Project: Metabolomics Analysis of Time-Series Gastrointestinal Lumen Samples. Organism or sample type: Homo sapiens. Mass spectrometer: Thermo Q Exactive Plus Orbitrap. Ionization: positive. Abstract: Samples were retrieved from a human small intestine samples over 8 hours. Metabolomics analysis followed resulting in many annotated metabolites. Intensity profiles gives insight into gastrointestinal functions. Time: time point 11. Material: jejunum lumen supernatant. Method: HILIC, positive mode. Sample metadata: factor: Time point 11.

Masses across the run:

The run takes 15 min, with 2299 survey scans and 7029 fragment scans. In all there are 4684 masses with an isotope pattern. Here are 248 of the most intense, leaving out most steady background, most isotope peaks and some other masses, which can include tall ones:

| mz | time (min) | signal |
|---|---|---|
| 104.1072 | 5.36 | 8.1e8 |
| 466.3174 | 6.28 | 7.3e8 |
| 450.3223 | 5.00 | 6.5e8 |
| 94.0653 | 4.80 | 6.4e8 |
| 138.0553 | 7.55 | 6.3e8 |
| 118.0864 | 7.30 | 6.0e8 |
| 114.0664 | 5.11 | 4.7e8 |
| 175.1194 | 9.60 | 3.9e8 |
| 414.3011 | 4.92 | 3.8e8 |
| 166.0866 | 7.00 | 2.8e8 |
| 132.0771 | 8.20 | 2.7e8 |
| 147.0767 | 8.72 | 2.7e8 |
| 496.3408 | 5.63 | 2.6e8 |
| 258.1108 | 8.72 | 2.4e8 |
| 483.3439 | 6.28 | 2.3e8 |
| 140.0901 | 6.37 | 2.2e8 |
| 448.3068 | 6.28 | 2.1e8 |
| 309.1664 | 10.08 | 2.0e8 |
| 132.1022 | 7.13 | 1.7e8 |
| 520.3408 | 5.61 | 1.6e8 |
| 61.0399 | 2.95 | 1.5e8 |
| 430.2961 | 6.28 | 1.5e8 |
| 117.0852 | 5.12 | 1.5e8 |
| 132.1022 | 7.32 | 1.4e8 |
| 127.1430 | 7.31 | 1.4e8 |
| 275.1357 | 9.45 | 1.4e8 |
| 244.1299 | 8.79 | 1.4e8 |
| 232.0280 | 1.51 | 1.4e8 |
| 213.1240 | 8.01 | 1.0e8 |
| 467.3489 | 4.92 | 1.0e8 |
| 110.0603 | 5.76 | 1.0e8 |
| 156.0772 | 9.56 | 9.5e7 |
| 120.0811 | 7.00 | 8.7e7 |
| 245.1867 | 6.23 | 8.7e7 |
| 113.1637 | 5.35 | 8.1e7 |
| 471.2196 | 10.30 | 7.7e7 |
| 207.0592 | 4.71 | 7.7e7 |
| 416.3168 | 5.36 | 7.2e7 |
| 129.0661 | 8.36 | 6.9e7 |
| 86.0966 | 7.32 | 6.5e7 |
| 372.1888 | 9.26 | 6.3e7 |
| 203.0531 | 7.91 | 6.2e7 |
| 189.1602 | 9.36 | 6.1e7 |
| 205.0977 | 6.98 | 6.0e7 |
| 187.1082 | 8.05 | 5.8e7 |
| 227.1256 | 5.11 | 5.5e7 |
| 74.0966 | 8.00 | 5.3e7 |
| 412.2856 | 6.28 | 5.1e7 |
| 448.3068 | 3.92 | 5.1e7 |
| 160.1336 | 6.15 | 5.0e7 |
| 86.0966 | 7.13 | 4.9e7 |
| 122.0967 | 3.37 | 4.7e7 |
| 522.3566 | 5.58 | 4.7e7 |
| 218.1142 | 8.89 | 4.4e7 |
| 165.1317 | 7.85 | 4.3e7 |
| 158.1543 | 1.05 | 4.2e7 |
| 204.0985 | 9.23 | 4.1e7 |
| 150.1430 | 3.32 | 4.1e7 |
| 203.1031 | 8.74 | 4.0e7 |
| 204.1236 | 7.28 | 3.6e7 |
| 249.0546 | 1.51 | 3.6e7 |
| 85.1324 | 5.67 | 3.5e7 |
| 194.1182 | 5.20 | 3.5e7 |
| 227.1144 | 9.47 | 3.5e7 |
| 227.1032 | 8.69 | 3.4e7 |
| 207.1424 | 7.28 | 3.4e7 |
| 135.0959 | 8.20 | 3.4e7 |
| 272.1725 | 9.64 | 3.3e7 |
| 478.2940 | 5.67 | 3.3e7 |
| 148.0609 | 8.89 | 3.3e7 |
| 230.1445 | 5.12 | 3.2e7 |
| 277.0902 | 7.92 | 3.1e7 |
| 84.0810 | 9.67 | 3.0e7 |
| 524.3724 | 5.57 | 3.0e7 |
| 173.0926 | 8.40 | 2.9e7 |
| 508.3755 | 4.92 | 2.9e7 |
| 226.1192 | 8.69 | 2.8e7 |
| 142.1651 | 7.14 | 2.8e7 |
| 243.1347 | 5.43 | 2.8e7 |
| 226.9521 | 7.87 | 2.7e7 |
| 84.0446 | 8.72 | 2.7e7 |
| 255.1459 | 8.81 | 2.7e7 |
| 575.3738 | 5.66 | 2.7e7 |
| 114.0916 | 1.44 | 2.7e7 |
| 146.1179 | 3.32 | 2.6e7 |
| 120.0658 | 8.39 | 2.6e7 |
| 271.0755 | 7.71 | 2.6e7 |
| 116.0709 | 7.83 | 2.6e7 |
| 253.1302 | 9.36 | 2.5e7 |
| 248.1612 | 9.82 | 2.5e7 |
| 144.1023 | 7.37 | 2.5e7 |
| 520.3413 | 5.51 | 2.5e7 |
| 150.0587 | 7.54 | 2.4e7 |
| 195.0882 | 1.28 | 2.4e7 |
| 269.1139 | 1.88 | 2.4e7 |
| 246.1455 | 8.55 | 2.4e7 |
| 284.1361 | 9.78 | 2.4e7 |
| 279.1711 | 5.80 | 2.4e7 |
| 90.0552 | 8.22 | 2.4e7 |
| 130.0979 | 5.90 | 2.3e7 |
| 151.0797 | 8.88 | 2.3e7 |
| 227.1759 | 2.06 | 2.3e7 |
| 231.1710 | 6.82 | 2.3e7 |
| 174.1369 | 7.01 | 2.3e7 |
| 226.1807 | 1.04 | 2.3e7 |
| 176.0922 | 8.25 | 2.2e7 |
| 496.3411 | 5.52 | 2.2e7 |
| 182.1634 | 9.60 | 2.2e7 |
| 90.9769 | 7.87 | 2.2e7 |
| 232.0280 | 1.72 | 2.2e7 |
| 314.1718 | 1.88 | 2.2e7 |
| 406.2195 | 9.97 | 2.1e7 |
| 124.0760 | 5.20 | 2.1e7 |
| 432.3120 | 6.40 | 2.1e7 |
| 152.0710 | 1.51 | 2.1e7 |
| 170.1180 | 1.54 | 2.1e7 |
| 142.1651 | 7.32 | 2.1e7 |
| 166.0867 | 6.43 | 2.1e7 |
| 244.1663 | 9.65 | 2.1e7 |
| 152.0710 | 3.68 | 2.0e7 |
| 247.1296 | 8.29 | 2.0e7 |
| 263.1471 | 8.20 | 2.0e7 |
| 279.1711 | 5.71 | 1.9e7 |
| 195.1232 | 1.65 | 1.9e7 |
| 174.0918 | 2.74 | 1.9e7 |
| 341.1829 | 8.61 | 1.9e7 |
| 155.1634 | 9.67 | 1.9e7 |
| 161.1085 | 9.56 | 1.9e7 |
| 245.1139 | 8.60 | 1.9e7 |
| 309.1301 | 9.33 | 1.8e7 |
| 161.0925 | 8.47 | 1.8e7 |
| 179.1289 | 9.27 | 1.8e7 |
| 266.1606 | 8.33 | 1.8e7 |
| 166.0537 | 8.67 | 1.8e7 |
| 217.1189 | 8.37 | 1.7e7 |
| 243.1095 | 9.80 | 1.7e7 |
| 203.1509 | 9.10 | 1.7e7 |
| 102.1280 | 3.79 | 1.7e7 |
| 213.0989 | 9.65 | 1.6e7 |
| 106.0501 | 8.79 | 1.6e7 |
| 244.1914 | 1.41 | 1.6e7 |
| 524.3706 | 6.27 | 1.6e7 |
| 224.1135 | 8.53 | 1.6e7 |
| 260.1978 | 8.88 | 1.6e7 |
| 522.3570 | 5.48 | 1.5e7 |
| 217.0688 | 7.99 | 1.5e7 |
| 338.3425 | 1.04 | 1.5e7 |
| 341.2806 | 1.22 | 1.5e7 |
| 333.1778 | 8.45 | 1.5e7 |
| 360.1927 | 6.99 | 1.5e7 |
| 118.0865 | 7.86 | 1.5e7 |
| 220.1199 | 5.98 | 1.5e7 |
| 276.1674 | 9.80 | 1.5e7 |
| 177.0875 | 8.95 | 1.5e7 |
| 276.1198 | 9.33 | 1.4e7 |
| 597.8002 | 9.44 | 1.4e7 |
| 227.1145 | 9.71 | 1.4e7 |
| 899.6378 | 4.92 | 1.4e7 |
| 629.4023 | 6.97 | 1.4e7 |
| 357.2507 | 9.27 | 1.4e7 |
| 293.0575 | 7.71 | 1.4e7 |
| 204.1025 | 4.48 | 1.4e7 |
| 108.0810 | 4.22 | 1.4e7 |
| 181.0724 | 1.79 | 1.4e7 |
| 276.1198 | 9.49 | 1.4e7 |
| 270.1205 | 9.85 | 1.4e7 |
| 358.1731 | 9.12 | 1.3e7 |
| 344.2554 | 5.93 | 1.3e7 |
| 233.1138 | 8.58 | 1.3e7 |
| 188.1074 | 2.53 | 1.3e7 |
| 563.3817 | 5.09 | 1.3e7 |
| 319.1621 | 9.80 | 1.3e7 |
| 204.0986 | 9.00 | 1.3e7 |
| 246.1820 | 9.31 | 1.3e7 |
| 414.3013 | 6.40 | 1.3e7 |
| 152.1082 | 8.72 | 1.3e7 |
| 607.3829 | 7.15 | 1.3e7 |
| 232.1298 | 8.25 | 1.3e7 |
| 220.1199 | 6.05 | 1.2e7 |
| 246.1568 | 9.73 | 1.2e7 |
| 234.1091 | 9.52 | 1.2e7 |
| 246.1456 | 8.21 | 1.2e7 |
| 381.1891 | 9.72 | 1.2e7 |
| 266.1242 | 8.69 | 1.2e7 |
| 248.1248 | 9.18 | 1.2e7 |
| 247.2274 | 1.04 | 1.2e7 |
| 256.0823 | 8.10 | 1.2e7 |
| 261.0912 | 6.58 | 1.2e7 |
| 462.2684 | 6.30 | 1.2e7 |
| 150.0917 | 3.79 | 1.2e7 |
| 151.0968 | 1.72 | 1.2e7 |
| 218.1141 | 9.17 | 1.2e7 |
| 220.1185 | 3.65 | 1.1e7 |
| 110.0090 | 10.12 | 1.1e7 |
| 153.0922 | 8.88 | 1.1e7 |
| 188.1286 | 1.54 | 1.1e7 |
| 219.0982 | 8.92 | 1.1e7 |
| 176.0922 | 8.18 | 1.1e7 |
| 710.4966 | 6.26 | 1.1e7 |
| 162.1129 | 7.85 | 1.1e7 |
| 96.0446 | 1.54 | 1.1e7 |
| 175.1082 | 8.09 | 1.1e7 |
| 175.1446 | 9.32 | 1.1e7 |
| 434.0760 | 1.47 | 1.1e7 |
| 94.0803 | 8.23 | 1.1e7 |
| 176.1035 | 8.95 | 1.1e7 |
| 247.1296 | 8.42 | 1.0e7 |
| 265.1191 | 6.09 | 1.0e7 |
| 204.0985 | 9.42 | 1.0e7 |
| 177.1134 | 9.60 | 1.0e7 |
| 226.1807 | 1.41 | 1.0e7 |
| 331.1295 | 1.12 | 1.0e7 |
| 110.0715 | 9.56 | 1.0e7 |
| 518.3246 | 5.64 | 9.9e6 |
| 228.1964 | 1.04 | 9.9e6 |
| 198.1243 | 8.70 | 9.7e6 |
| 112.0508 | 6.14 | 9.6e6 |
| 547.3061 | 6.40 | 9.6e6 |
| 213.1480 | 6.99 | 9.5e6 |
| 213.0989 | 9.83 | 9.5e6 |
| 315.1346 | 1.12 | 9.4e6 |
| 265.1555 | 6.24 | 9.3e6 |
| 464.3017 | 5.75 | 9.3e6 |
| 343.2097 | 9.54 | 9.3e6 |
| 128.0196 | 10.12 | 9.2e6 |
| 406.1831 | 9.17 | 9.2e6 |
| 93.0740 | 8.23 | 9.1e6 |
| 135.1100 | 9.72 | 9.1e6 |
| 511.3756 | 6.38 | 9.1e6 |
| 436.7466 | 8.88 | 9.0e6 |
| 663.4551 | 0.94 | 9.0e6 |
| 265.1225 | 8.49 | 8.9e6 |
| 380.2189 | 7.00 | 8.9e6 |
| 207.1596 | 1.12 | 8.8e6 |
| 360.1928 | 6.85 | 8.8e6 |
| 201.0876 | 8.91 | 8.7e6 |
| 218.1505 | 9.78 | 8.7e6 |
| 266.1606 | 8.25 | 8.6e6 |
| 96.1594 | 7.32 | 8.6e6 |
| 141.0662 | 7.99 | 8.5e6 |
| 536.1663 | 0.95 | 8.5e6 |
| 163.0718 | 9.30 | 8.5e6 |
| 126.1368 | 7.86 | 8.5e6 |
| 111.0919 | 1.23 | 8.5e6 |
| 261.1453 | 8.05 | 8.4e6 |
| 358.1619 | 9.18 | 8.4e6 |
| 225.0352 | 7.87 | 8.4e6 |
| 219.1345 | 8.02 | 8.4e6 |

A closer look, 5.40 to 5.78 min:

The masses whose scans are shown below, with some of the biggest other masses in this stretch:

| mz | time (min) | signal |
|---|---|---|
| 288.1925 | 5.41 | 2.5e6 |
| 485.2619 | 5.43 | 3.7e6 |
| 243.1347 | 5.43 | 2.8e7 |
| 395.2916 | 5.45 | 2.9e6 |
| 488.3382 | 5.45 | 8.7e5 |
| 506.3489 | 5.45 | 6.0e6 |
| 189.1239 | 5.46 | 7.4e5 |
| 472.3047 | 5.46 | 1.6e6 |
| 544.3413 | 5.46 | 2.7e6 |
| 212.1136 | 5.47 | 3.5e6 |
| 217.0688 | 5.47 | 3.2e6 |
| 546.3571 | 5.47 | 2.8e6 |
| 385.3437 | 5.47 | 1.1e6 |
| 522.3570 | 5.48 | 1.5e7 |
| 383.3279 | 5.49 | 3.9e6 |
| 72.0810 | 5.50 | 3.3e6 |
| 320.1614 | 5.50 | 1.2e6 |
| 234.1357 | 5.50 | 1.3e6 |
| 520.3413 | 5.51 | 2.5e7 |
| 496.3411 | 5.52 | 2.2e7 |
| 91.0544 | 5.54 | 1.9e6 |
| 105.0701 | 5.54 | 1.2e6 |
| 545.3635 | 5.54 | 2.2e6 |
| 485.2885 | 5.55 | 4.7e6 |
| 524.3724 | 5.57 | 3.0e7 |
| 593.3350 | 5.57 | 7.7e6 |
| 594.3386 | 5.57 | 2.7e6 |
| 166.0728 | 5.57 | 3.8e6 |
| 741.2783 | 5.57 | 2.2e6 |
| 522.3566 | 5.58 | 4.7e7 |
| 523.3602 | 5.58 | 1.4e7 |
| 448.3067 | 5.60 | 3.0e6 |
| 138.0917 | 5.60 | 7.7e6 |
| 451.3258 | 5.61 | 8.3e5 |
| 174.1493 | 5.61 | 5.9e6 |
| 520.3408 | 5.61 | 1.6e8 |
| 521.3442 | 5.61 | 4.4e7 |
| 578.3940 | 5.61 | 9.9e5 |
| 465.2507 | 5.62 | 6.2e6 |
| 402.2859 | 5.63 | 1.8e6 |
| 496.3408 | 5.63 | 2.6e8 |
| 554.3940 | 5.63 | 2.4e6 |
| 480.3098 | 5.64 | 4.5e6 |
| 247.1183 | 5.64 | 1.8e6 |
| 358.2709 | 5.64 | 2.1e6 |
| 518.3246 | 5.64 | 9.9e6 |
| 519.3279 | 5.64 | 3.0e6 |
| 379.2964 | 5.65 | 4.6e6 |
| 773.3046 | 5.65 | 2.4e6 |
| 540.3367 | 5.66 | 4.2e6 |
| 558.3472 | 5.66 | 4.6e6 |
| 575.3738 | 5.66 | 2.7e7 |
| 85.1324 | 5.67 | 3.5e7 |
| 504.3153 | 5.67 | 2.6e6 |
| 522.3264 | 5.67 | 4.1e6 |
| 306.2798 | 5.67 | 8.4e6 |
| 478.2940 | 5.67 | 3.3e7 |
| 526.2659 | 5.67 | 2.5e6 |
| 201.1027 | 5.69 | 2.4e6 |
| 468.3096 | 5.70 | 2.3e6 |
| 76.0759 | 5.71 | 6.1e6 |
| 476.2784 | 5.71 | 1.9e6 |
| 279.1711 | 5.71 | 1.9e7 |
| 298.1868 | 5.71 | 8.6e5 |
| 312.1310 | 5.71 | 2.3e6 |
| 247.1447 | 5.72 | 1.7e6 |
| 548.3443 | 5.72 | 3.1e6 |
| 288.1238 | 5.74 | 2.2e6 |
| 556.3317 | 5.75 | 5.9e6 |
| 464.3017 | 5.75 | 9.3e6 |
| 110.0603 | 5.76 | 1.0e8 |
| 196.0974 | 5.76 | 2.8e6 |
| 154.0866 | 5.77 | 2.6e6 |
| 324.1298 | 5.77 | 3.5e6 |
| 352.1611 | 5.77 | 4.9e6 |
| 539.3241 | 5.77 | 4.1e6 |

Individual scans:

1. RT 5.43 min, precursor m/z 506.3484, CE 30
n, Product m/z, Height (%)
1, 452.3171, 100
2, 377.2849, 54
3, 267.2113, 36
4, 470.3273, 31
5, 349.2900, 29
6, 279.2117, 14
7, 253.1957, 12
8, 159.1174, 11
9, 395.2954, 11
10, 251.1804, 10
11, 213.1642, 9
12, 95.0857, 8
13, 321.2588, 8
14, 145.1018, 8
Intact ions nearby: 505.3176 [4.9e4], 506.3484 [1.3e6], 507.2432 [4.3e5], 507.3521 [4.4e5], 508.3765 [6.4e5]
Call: Composition C29H48NO6+; not identified further. Class: Steroids and steroid derivatives.
Peak formulas, by exact mass: 95.0857 C7H11+; 145.1018 C11H13+; 159.1174 C12H15+; 213.1642 C16H21+; 251.1804 C19H23+; 253.1957 C19H25+; 267.2113 C20H27+; 349.2900 C26H37+; 377.2849 C27H37O+; 395.2954 C27H39O2+; 452.3171 C29H42NO3+ loss of 3 H2O; 470.3273 C29H44NO4+ loss of 2 H2O

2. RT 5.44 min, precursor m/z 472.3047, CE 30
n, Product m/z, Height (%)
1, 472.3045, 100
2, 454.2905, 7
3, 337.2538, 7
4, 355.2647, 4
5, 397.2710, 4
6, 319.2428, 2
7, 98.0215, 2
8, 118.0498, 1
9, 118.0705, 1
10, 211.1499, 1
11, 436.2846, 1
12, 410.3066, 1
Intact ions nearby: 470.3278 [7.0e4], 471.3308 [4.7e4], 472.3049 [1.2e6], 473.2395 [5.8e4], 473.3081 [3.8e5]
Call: Composition C26H43NNaO5+; not identified further. Class: Steroids and steroid derivatives.
Peak formulas, by exact mass: 98.0215 C2H5NNaO2+; 118.0498 C4H8NO3+; 319.2428 C24H31+; 337.2538 C24H33O+; 355.2647 C24H35O2+; 472.3045 C26H43NNaO5+ precursor

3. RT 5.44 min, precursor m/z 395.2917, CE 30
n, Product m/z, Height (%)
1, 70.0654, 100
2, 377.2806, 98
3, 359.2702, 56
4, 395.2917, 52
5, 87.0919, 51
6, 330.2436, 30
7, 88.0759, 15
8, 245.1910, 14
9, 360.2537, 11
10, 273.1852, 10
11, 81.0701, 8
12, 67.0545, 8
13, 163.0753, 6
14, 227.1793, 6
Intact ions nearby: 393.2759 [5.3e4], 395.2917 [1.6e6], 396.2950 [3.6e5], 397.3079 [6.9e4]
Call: C22H39N2O4+; most likely C22H38N2O4 as [M+H]+. No structure assigned.
Peak formulas, by exact mass: 67.0545 C5H7+; 70.0654 C4H8N+; 81.0701 C6H9+; 87.0919 C4H11N2+; 88.0759 C4H10NO+; 163.0753 C10H11O2+; 245.1910 C17H25O+; 330.2436 C21H32NO2+; 359.2702 C22H35N2O2+ loss of 2 H2O; 360.2537 C22H34NO3+ loss of H2O + NH3; 377.2806 C22H37N2O3+ loss of H2O; 395.2917 C22H39N2O4+ precursor

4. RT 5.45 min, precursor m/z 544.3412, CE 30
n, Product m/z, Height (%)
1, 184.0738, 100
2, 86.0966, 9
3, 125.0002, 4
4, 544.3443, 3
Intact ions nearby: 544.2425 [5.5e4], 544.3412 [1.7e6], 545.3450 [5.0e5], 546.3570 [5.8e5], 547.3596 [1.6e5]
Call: A weak lead: LPC 20:4, C28H50NO7P, [M+H]+.
Peak formulas, by exact mass: 86.0966 C5H12N+; 125.0002 C2H6O4P+; 184.0738 C5H15NO4P+; 544.3443 C28H51NO7P+ precursor

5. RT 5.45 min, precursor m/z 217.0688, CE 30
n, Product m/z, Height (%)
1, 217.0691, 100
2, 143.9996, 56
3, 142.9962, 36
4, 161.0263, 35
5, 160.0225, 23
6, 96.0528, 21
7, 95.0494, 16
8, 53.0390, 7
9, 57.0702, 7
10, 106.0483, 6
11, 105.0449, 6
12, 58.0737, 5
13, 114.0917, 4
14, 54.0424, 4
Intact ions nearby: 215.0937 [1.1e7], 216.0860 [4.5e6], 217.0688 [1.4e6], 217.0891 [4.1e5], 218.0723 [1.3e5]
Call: Best ion formula, uncertain: C7H14NaO6+. This spectrum alone may not be enough to confirm it.

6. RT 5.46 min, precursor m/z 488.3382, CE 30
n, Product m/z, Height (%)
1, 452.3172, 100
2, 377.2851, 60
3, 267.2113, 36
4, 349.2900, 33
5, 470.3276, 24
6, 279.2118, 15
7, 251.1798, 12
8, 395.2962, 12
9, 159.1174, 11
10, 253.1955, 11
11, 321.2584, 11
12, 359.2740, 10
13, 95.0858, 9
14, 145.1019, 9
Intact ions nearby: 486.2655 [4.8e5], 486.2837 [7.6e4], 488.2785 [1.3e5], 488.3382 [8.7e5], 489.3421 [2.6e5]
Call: Composition C29H46NO5+; not identified further. Class: Steroids and steroid derivatives.
Peak formulas, by exact mass: 95.0858 C7H11+; 145.1019 C11H13+; 159.1174 C12H15+; 251.1798 C19H23+; 253.1955 C19H25+; 267.2113 C20H27+; 279.2118 C21H27+; 321.2584 C24H33+; 349.2900 C26H37+; 359.2740 C27H35+; 377.2851 C27H37O+; 395.2962 C27H39O2+ loss of C2H7NO3; 452.3172 C29H42NO3+ loss of 2 H2O; 470.3276 C29H44NO4+ loss of H2O

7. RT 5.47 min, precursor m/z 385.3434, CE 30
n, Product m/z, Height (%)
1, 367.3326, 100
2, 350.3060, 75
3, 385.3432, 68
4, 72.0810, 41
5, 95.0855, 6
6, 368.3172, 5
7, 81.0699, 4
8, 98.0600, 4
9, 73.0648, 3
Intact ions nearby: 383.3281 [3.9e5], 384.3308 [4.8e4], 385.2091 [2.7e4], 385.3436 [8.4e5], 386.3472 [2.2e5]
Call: C22H45N2O3+; most likely C22H44N2O3 as [M+H]+. No structure assigned.
Peak formulas, by exact mass: 72.0810 C4H10N+; 95.0855 C7H11+; 350.3060 C22H40NO2+ loss of H2O + NH3; 367.3326 C22H43N2O2+ loss of H2O; 368.3172 C22H42NO3+ loss of NH3; 385.3432 C22H45N2O3+ precursor

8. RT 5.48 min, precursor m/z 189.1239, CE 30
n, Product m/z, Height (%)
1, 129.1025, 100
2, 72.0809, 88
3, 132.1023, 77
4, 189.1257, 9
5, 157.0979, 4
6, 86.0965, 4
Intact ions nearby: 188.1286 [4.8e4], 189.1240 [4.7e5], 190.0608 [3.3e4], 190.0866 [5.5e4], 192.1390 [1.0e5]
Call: C8H17N2O3+; most likely C8H16N2O3 as [M+H]+. No structure assigned.
Peak formulas, by exact mass: 72.0809 C4H10N+; 129.1025 C6H13N2O+ loss of C2H4O2; 132.1023 C6H14NO2+ loss of C2H3NO; 157.0979 C7H13N2O2+ loss of CH4O; 189.1257 C8H17N2O3+ precursor

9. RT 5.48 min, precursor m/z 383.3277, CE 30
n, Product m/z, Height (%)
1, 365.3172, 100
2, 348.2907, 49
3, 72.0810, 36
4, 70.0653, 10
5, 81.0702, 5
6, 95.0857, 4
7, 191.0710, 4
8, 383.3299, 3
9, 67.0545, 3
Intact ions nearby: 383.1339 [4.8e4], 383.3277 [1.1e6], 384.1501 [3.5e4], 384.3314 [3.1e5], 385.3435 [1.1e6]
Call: C22H43N2O3+; most likely C22H42N2O3 as [M+H]+. No structure assigned.
Peak formulas, by exact mass: 70.0653 C4H8N+; 72.0810 C4H10N+; 81.0702 C6H9+; 95.0857 C7H11+; 348.2907 C22H38NO2+ loss of H2O + NH3; 365.3172 C22H41N2O2+ loss of H2O; 383.3299 C22H43N2O3+ precursor

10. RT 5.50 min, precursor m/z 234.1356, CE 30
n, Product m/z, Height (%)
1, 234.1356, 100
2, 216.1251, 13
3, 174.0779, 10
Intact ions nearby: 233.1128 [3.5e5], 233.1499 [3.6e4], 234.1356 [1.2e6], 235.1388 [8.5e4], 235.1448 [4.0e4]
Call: C11H16N5O+; most likely C11H15N5O as [M+H]+. No structure assigned.
Peak formulas, by exact mass: 174.0779 C8H8N5+ loss of C3H8O; 216.1251 C11H14N5+ loss of H2O; 234.1356 C11H16N5O+ precursor

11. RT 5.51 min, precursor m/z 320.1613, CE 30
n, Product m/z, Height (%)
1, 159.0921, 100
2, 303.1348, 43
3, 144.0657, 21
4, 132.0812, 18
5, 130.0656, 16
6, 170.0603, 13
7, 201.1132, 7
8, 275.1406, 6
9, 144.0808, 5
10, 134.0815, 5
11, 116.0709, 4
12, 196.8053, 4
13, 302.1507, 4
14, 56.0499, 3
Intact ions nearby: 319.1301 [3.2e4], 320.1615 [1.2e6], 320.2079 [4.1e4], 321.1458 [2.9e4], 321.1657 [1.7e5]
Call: Level 3: related to the [M+H]+ ion of a known compound, CC(C)(NC(=O)C(N)Cc1c[nH]c2ccccc12)C(=O)O, with +CH2O (+30.0106 Da). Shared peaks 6, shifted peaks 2. Likely C16H21N3O4, observed as [M+H]+. The formula is firmer than the structure.
Peak formulas, by exact mass: 130.0656 C9H8N+; 132.0812 C9H10N+; 144.0808 C10H10N+; 159.0921 C10H11N2+; 170.0603 C11H8NO+; 275.1406 C15H19N2O3+ loss of CH3NO; 303.1348 C16H19N2O4+ loss of NH3

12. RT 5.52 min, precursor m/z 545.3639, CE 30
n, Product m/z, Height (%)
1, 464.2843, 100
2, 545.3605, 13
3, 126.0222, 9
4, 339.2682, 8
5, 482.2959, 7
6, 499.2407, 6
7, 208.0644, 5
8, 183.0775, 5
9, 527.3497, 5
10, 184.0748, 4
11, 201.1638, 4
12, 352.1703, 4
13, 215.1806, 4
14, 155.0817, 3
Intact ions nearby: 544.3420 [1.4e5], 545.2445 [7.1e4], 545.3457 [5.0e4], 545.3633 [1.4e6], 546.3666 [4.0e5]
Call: Tentatively CCOC1CCC2(C)C(C1)CC(O)C1C2CCC2(C)C(C(C)CCC(=O)NCCS(=O)(=O)O)CCC12 or a related isomer (C28H49NO6S, [M+NH4]+). Class: Steroids and steroid derivatives.
Ranked candidates for C28H49NO6S [M+NH4]+: CCOC1CCC2(C)C(C1)CC(O)C1C2CCC2(C)C(C(C)CCC(=O)NCCS(=O)(=O)O)CCC12 0.38; CCOC1CC2CC(O)CCC2(C)C2CCC3(C)C(C(C)CCC(=O)NCCS(=O)(=O)O)CCC3C12 0.25; COC1CCC2(C)C(C1)CC(OC)C1C2CCC2(C)C(C(C)CCC(=O)NCCS(=O)(=O)O)CCC12 0.08; something else 0.29
Peak formulas, by exact mass: 126.0222 C2H8NO3S+; 183.0775 C8H11N2O3+; 201.1638 C15H21+; 208.0644 C7H14NO4S+; 464.2843 C26H42NO4S+; 482.2959 C26H44NO5S+; 545.3605 C28H53N2O6S+ precursor

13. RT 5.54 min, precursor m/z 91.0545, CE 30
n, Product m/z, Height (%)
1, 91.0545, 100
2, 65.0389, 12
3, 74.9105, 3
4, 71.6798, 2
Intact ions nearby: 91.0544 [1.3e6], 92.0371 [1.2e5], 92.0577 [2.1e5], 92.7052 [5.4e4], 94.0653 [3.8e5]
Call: Composition C7H7+; not identified further. A better scan would help confirm this.
Peak formulas, by exact mass: 65.0389 C5H5+ loss of C2H2; 91.0545 C7H7+ precursor

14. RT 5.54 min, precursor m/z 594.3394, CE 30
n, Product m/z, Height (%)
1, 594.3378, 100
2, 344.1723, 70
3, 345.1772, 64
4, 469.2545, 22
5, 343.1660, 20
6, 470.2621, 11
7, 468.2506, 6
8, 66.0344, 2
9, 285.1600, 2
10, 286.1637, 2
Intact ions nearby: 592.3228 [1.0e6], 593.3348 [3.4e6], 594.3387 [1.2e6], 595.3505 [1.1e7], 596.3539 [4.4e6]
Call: Best ion formula, uncertain: C33H45N4O6+. What was isolated is the M+1 isotope of that ion.

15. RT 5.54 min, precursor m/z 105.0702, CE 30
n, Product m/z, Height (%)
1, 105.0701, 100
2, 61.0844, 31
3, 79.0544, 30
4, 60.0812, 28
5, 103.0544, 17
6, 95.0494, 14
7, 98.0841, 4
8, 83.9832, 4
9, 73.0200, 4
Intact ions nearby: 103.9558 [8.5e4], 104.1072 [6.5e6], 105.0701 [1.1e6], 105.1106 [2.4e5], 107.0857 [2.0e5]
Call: Composition C8H9+; not identified further. A better scan would help confirm this.

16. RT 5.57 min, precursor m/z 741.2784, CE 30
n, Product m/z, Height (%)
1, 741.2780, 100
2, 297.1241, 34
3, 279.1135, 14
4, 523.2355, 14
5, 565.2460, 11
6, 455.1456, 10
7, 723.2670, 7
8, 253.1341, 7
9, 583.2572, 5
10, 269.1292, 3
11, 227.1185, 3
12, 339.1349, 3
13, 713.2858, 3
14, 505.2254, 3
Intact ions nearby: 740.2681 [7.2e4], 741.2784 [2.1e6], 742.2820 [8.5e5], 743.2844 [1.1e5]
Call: Precursor loses H2O to 723.2670, C6H8O6 to 565.2460. Ranked ion formulas (unconfirmed): C39H41N4O11+ 0.56. The first would be C39H40N4O11 as [M+H]+. Assuming C39H41N4O11+: fragments: 723.2670 C39H39N4O10+, 583.2572 C33H35N4O6+, 505.2254 C31H29N4O3+, 455.1456 C23H23N2O8+, 339.1349 C19H19N2O4+, 297.1241 C17H17N2O3+, 279.1135 C17H15N2O2+, 269.1292 C16H17N2O2+, 253.1341 C16H17N2O+, 227.1185 C14H15N2O+.

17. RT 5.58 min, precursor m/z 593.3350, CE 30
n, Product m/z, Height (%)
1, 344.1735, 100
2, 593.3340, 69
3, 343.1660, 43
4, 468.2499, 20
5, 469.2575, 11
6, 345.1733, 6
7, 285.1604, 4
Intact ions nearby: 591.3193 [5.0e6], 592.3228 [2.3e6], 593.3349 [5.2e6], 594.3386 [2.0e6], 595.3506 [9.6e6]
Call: C33H45N4O6+; most likely C33H44N4O6 as [M+H]+. No structure assigned. Class: Tetrapyrroles and derivatives.
Ranked candidates for C33H44N4O6 [M+H]+: CCC1=C(C)C(Cc2[nH]c(C=C3N=C(CC4NC(=O)C(C)C4CC)C(C)=C3CCC(=O)O)c(CCC(=O)O)c2C)NC1=O (in silico) 0.16; something else 0.84
Peak formulas, by exact mass: 285.1604 C17H21N2O2+; 343.1660 C19H23N2O4+; 344.1735 C19H24N2O4+•; 468.2499 C26H34N3O5+; 469.2575 C26H35N3O5+•; 593.3340 C33H45N4O6+ precursor

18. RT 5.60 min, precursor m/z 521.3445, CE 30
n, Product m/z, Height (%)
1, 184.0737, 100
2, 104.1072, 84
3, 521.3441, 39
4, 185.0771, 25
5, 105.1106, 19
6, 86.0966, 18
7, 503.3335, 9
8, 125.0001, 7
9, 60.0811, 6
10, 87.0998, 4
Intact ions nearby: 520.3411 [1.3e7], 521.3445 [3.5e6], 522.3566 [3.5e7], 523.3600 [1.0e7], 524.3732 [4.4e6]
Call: Likely the lipid LPC 18:2 (C26H50NO7P, [M+H]+). What was isolated is the M+1 isotope of that ion.

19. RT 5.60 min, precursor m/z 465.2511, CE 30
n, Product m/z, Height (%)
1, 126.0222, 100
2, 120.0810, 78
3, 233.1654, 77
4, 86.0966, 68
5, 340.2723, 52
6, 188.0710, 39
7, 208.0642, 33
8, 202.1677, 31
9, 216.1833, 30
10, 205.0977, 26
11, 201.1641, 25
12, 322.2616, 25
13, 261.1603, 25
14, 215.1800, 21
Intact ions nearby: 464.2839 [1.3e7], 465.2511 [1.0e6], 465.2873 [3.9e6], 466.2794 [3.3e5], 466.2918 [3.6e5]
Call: Tentatively CCC(C)C(N)C(=O)NC(Cc1ccccc1)C(=O)NC(Cc1c[nH]c2ccccc12)C(=O)O or a related isomer (C26H32N4O4, [M+H]+). The spectrum may be mixed.
Peak formulas, by exact mass: 86.0966 C5H12N+; 120.0810 C8H10N+; 188.0710 C11H10NO2+; 201.1641 C15H21+; 205.0977 C11H13N2O2+; 208.0642 C13H8N2O+•; 215.1800 C16H23+; 233.1654 C14H21N2O+; 261.1603 C15H21N2O2+

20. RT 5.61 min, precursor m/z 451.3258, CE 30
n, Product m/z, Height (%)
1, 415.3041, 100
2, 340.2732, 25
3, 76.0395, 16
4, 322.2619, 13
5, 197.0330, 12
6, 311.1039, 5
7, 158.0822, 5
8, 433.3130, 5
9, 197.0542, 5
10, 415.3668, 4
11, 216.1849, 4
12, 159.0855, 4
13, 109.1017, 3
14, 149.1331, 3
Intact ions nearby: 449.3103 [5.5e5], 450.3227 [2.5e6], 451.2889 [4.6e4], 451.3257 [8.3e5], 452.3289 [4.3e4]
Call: Composition C26H44NO5+; not identified further. What was isolated is the M+1 isotope of that ion.

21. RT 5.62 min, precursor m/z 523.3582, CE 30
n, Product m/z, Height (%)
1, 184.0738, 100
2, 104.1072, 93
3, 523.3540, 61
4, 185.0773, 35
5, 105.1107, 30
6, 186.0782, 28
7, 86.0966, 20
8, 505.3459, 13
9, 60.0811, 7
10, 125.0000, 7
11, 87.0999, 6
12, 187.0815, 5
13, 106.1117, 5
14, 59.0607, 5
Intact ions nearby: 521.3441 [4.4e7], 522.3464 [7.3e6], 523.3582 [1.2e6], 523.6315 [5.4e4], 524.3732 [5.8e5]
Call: Composition C26H53NO7P+; not identified further. Class: Glycerophospholipids. What was isolated is the M+1 isotope of that ion.

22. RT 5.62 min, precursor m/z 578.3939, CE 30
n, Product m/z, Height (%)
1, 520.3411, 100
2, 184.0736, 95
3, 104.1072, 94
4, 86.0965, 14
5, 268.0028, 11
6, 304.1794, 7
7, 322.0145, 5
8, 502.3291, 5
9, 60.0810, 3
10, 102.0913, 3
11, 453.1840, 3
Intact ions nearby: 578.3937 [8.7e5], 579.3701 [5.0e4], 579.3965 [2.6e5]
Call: Fragments with one fitting formula: 104.1072 C5H14NO+, 86.0965 C5H12N+.

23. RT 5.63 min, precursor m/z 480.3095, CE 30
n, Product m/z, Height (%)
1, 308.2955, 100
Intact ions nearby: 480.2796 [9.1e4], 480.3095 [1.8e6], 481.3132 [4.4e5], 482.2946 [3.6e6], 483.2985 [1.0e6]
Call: Lipid LPE 18:1 (C23H46NO7P, [M+H]+); chains and positions are not fixed. A better scan would help confirm this.
Peak formulas, by exact mass: 308.2955 C20H38NO+

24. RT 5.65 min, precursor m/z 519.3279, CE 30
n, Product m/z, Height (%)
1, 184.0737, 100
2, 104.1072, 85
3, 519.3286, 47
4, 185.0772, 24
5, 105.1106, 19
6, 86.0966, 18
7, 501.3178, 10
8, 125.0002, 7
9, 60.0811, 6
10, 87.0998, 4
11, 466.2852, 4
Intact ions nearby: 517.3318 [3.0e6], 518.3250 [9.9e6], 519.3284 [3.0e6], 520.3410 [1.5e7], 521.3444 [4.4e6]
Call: A weak lead: LPC 18:3, C26H48NO7P, [M+H]+. What was isolated is the M+1 isotope of that ion.

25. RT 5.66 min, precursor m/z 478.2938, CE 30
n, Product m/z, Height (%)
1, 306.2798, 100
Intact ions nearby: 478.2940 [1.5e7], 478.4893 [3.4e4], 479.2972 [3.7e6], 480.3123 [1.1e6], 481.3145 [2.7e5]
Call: C23H45NO7P+; most likely C23H44NO7P as [M+H]+. No structure assigned.
Ranked candidates for C23H44NO7P [M+H]+: GP-NAE 18:2, CCCCCC=CCC=CCCCCCCCC(=O)NCCOP(=O)(O)OCC(O)CO 0.22; something else 0.78
Peak formulas, by exact mass: 306.2798 C20H36NO+

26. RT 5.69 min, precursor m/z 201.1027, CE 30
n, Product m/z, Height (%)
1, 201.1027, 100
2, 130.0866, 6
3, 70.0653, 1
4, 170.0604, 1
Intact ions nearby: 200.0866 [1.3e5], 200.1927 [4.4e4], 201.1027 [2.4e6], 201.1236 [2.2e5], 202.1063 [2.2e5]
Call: Composition C12H13N2O+; not identified further. This ion alone may not settle the call.

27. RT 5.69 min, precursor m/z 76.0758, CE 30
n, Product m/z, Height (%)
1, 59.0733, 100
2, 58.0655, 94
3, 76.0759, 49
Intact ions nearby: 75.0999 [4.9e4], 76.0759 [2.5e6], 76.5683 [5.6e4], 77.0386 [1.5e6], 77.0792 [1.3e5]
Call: [M+H]+ of C3H9NO: Trimethylamine N-oxide, C[N+](C)(C)[O-]. Class: Organonitrogen compounds.
Ranked candidates for C3H9NO [M+H]+: Trimethylamine N-oxide, C[N+](C)(C)[O-] 0.90; something else 0.10
Peak formulas, by exact mass: 58.0655 C3H8N+ loss of H2O; 76.0759 C3H10NO+ precursor

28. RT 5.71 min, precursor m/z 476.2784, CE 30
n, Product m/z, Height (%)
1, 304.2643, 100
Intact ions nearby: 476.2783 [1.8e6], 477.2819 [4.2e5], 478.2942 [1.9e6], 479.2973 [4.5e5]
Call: Tentatively GP-NAE 18:3, CCC=CCC=CCC=CCCCCCCCC(=O)NCCOP(=O)(O)OCC(O)CO or a related isomer (C23H42NO7P, [M+H]+). Class: Glycerophospholipids.
Peak formulas, by exact mass: 304.2643 C20H34NO+

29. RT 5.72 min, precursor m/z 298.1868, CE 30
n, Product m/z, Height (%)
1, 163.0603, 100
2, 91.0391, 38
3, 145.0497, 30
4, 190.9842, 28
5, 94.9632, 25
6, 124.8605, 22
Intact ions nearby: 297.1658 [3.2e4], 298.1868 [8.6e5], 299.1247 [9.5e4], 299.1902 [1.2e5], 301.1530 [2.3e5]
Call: Best ion formula, uncertain: C12H28NO7+.
Peak formulas, by exact mass: 91.0391 C3H7O3+; 145.0497 C6H9O4+; 163.0603 C6H11O5+

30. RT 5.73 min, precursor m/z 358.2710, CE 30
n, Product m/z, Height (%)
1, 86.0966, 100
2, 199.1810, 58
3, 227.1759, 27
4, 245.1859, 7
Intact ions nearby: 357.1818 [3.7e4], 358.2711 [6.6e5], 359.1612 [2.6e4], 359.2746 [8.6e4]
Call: C18H36N3O4+; most likely C18H35N3O4 as [M+H]+. No structure assigned.
Ranked candidates for C18H35N3O4 [M+H]+: Leu-leu-leu, CC(C)CC(N)C(=O)NC(CC(C)C)C(=O)NC(CC(C)C)C(=O)O 0.15; Ile-Ile-Ile, CCC(C)C(N)C(=O)NC(C(=O)NC(C(=O)O)C(C)CC)C(C)CC 0.04; something else 0.81
Peak formulas, by exact mass: 86.0966 C5H12N+; 199.1810 C11H23N2O+; 227.1759 C12H23N2O2+; 245.1859 C12H25N2O3+

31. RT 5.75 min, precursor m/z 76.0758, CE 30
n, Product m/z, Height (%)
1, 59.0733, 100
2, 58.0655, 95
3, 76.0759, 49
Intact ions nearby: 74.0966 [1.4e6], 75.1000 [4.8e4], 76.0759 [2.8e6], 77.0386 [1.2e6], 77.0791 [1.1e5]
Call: [M+H]+ of C3H9NO: Trimethylamine N-oxide, C[N+](C)(C)[O-]. Class: Organonitrogen compounds.
Ranked candidates for C3H9NO [M+H]+: Trimethylamine N-oxide, C[N+](C)(C)[O-] 0.90; something else 0.10
Peak formulas, by exact mass: 58.0655 C3H8N+ loss of H2O; 76.0759 C3H10NO+ precursor

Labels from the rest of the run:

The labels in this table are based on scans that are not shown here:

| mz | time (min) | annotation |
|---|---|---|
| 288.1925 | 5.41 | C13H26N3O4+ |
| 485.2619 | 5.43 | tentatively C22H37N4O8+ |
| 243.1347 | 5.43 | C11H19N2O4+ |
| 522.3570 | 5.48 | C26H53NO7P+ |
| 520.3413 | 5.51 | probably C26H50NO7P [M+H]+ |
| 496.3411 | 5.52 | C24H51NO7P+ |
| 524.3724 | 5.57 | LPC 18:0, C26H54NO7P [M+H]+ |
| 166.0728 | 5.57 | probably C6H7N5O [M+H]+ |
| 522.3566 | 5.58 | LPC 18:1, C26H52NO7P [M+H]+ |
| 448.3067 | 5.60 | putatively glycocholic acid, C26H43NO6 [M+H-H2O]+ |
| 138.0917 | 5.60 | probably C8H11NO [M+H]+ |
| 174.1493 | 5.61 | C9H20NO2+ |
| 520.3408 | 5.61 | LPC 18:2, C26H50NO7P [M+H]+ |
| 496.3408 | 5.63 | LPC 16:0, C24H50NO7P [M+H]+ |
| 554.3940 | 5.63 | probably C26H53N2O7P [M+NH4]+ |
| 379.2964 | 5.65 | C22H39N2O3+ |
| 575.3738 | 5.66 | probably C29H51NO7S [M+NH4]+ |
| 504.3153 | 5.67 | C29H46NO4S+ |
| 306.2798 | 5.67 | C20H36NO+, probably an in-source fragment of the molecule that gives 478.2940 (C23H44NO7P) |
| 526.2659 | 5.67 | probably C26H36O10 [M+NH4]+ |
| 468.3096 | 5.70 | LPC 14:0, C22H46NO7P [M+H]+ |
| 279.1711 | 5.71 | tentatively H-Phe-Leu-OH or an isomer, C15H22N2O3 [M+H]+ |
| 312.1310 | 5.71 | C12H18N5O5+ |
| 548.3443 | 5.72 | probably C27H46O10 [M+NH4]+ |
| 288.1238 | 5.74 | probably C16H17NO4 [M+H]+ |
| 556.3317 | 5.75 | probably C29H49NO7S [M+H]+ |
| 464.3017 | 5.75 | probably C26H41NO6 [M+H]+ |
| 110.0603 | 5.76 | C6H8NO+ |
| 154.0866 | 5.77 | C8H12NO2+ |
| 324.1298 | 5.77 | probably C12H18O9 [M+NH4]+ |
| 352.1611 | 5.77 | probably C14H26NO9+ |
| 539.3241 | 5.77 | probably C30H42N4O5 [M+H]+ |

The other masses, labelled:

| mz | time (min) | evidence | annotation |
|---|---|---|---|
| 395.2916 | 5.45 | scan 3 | probably C22H38N2O4 [M+H]+ |
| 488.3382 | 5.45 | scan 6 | C29H46NO5+ |
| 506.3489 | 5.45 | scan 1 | C29H48NO6+ |
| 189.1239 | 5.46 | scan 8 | probably C8H16N2O3 [M+H]+ |
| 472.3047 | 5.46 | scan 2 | C26H43NNaO5+ |
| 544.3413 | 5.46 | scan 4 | tentatively LPC 20:4, C28H50NO7P [M+H]+ |
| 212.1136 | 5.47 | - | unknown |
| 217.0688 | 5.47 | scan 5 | tentatively C7H14NaO6+ |
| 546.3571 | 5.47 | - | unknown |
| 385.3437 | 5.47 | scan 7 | probably C22H44N2O3 [M+H]+ |
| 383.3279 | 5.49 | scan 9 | probably C22H42N2O3 [M+H]+ |
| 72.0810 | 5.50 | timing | probably an in-source fragment of the molecule that gives 383.3279 (C22H42N2O3) |
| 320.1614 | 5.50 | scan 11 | probably C16H21N3O4 [M+H]+ |
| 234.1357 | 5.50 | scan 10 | probably C11H15N5O [M+H]+ |
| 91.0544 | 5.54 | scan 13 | probably C7H7+ |
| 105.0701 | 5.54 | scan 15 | probably C8H9+ |
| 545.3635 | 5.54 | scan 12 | tentatively CCOC1CCC2(C)C(C1)CC(O)C1C2CCC2(C)C(C(C)CCC(=O)NCCS(=O)(=O)O)CCC12 or an isomer, C28H49NO6S [M+NH4]+ |
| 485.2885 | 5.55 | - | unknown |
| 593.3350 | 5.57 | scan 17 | probably C33H44N4O6 [M+H]+ |
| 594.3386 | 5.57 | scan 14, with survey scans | probably an isotope peak of 593.3350 |
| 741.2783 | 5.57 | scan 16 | unknown |
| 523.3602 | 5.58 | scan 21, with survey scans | probably an isotope peak of 522.3566 |
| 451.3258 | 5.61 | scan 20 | perhaps an isotope peak of C26H44NO5+ |
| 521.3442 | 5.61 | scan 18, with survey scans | probably an isotope peak of 520.3408 |
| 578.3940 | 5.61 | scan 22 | unknown |
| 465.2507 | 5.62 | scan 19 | tentatively CCC(C)C(N)C(=O)NC(Cc1ccccc1)C(=O)NC(Cc1c[nH]c2ccccc12)C(=O)O or an isomer, C26H32N4O4 [M+H]+ (the spectrum may be mixed) |
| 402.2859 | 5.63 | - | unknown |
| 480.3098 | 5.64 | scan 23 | likely LPE 18:1, C23H46NO7P [M+H]+ |
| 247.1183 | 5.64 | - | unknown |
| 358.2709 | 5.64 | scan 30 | probably C18H35N3O4 [M+H]+ |
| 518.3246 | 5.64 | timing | probably [M+Na]+ of the molecule that gives 496.3408 (LPC 16:0) |
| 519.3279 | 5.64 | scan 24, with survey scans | probably an isotope peak of 518.3246 |
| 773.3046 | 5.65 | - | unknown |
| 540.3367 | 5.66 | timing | probably [M+H-H2O]+ of the molecule that gives 575.3738 (C29H51NO7S) |
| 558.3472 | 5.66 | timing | probably [M+H]+ of the molecule that gives 575.3738 (C29H51NO7S) |
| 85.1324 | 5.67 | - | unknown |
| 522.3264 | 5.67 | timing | probably [M+H-2H2O]+ of the molecule that gives 575.3738 (C29H51NO7S) |
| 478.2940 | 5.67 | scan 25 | probably C23H44NO7P [M+H]+ |
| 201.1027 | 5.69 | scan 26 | probably C12H13N2O+ |
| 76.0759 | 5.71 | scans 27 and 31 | Trimethylamine N-oxide, C3H9NO [M+H]+ |
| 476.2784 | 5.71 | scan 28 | tentatively GP-NAE 18:3 or an isomer, C23H42NO7P [M+H]+ |
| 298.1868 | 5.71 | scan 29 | tentatively C12H28NO7+ |
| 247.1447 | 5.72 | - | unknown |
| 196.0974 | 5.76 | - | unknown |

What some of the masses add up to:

- At 5.49 min, 2 masses probably come from one molecule, C22H42N2O3: 383.3279 [M+H]+ and 72.0810 fragment.
- At 5.63 min, 2 masses probably come from one molecule, LPC 16:0 (C24H50NO7P): 496.3408 [M+H]+ and 518.3246 [M+Na]+.
- At 5.66 min, 4 masses probably come from one molecule, C29H51NO7S: 575.3738 [M+NH4]+, 558.3472 [M+H]+, 540.3367 [M+H-H2O]+ and 522.3264 [M+H-2H2O]+.
- At 5.67 min, 2 masses probably come from one molecule, C23H44NO7P: 478.2940 [M+H]+ and 306.2798 fragment.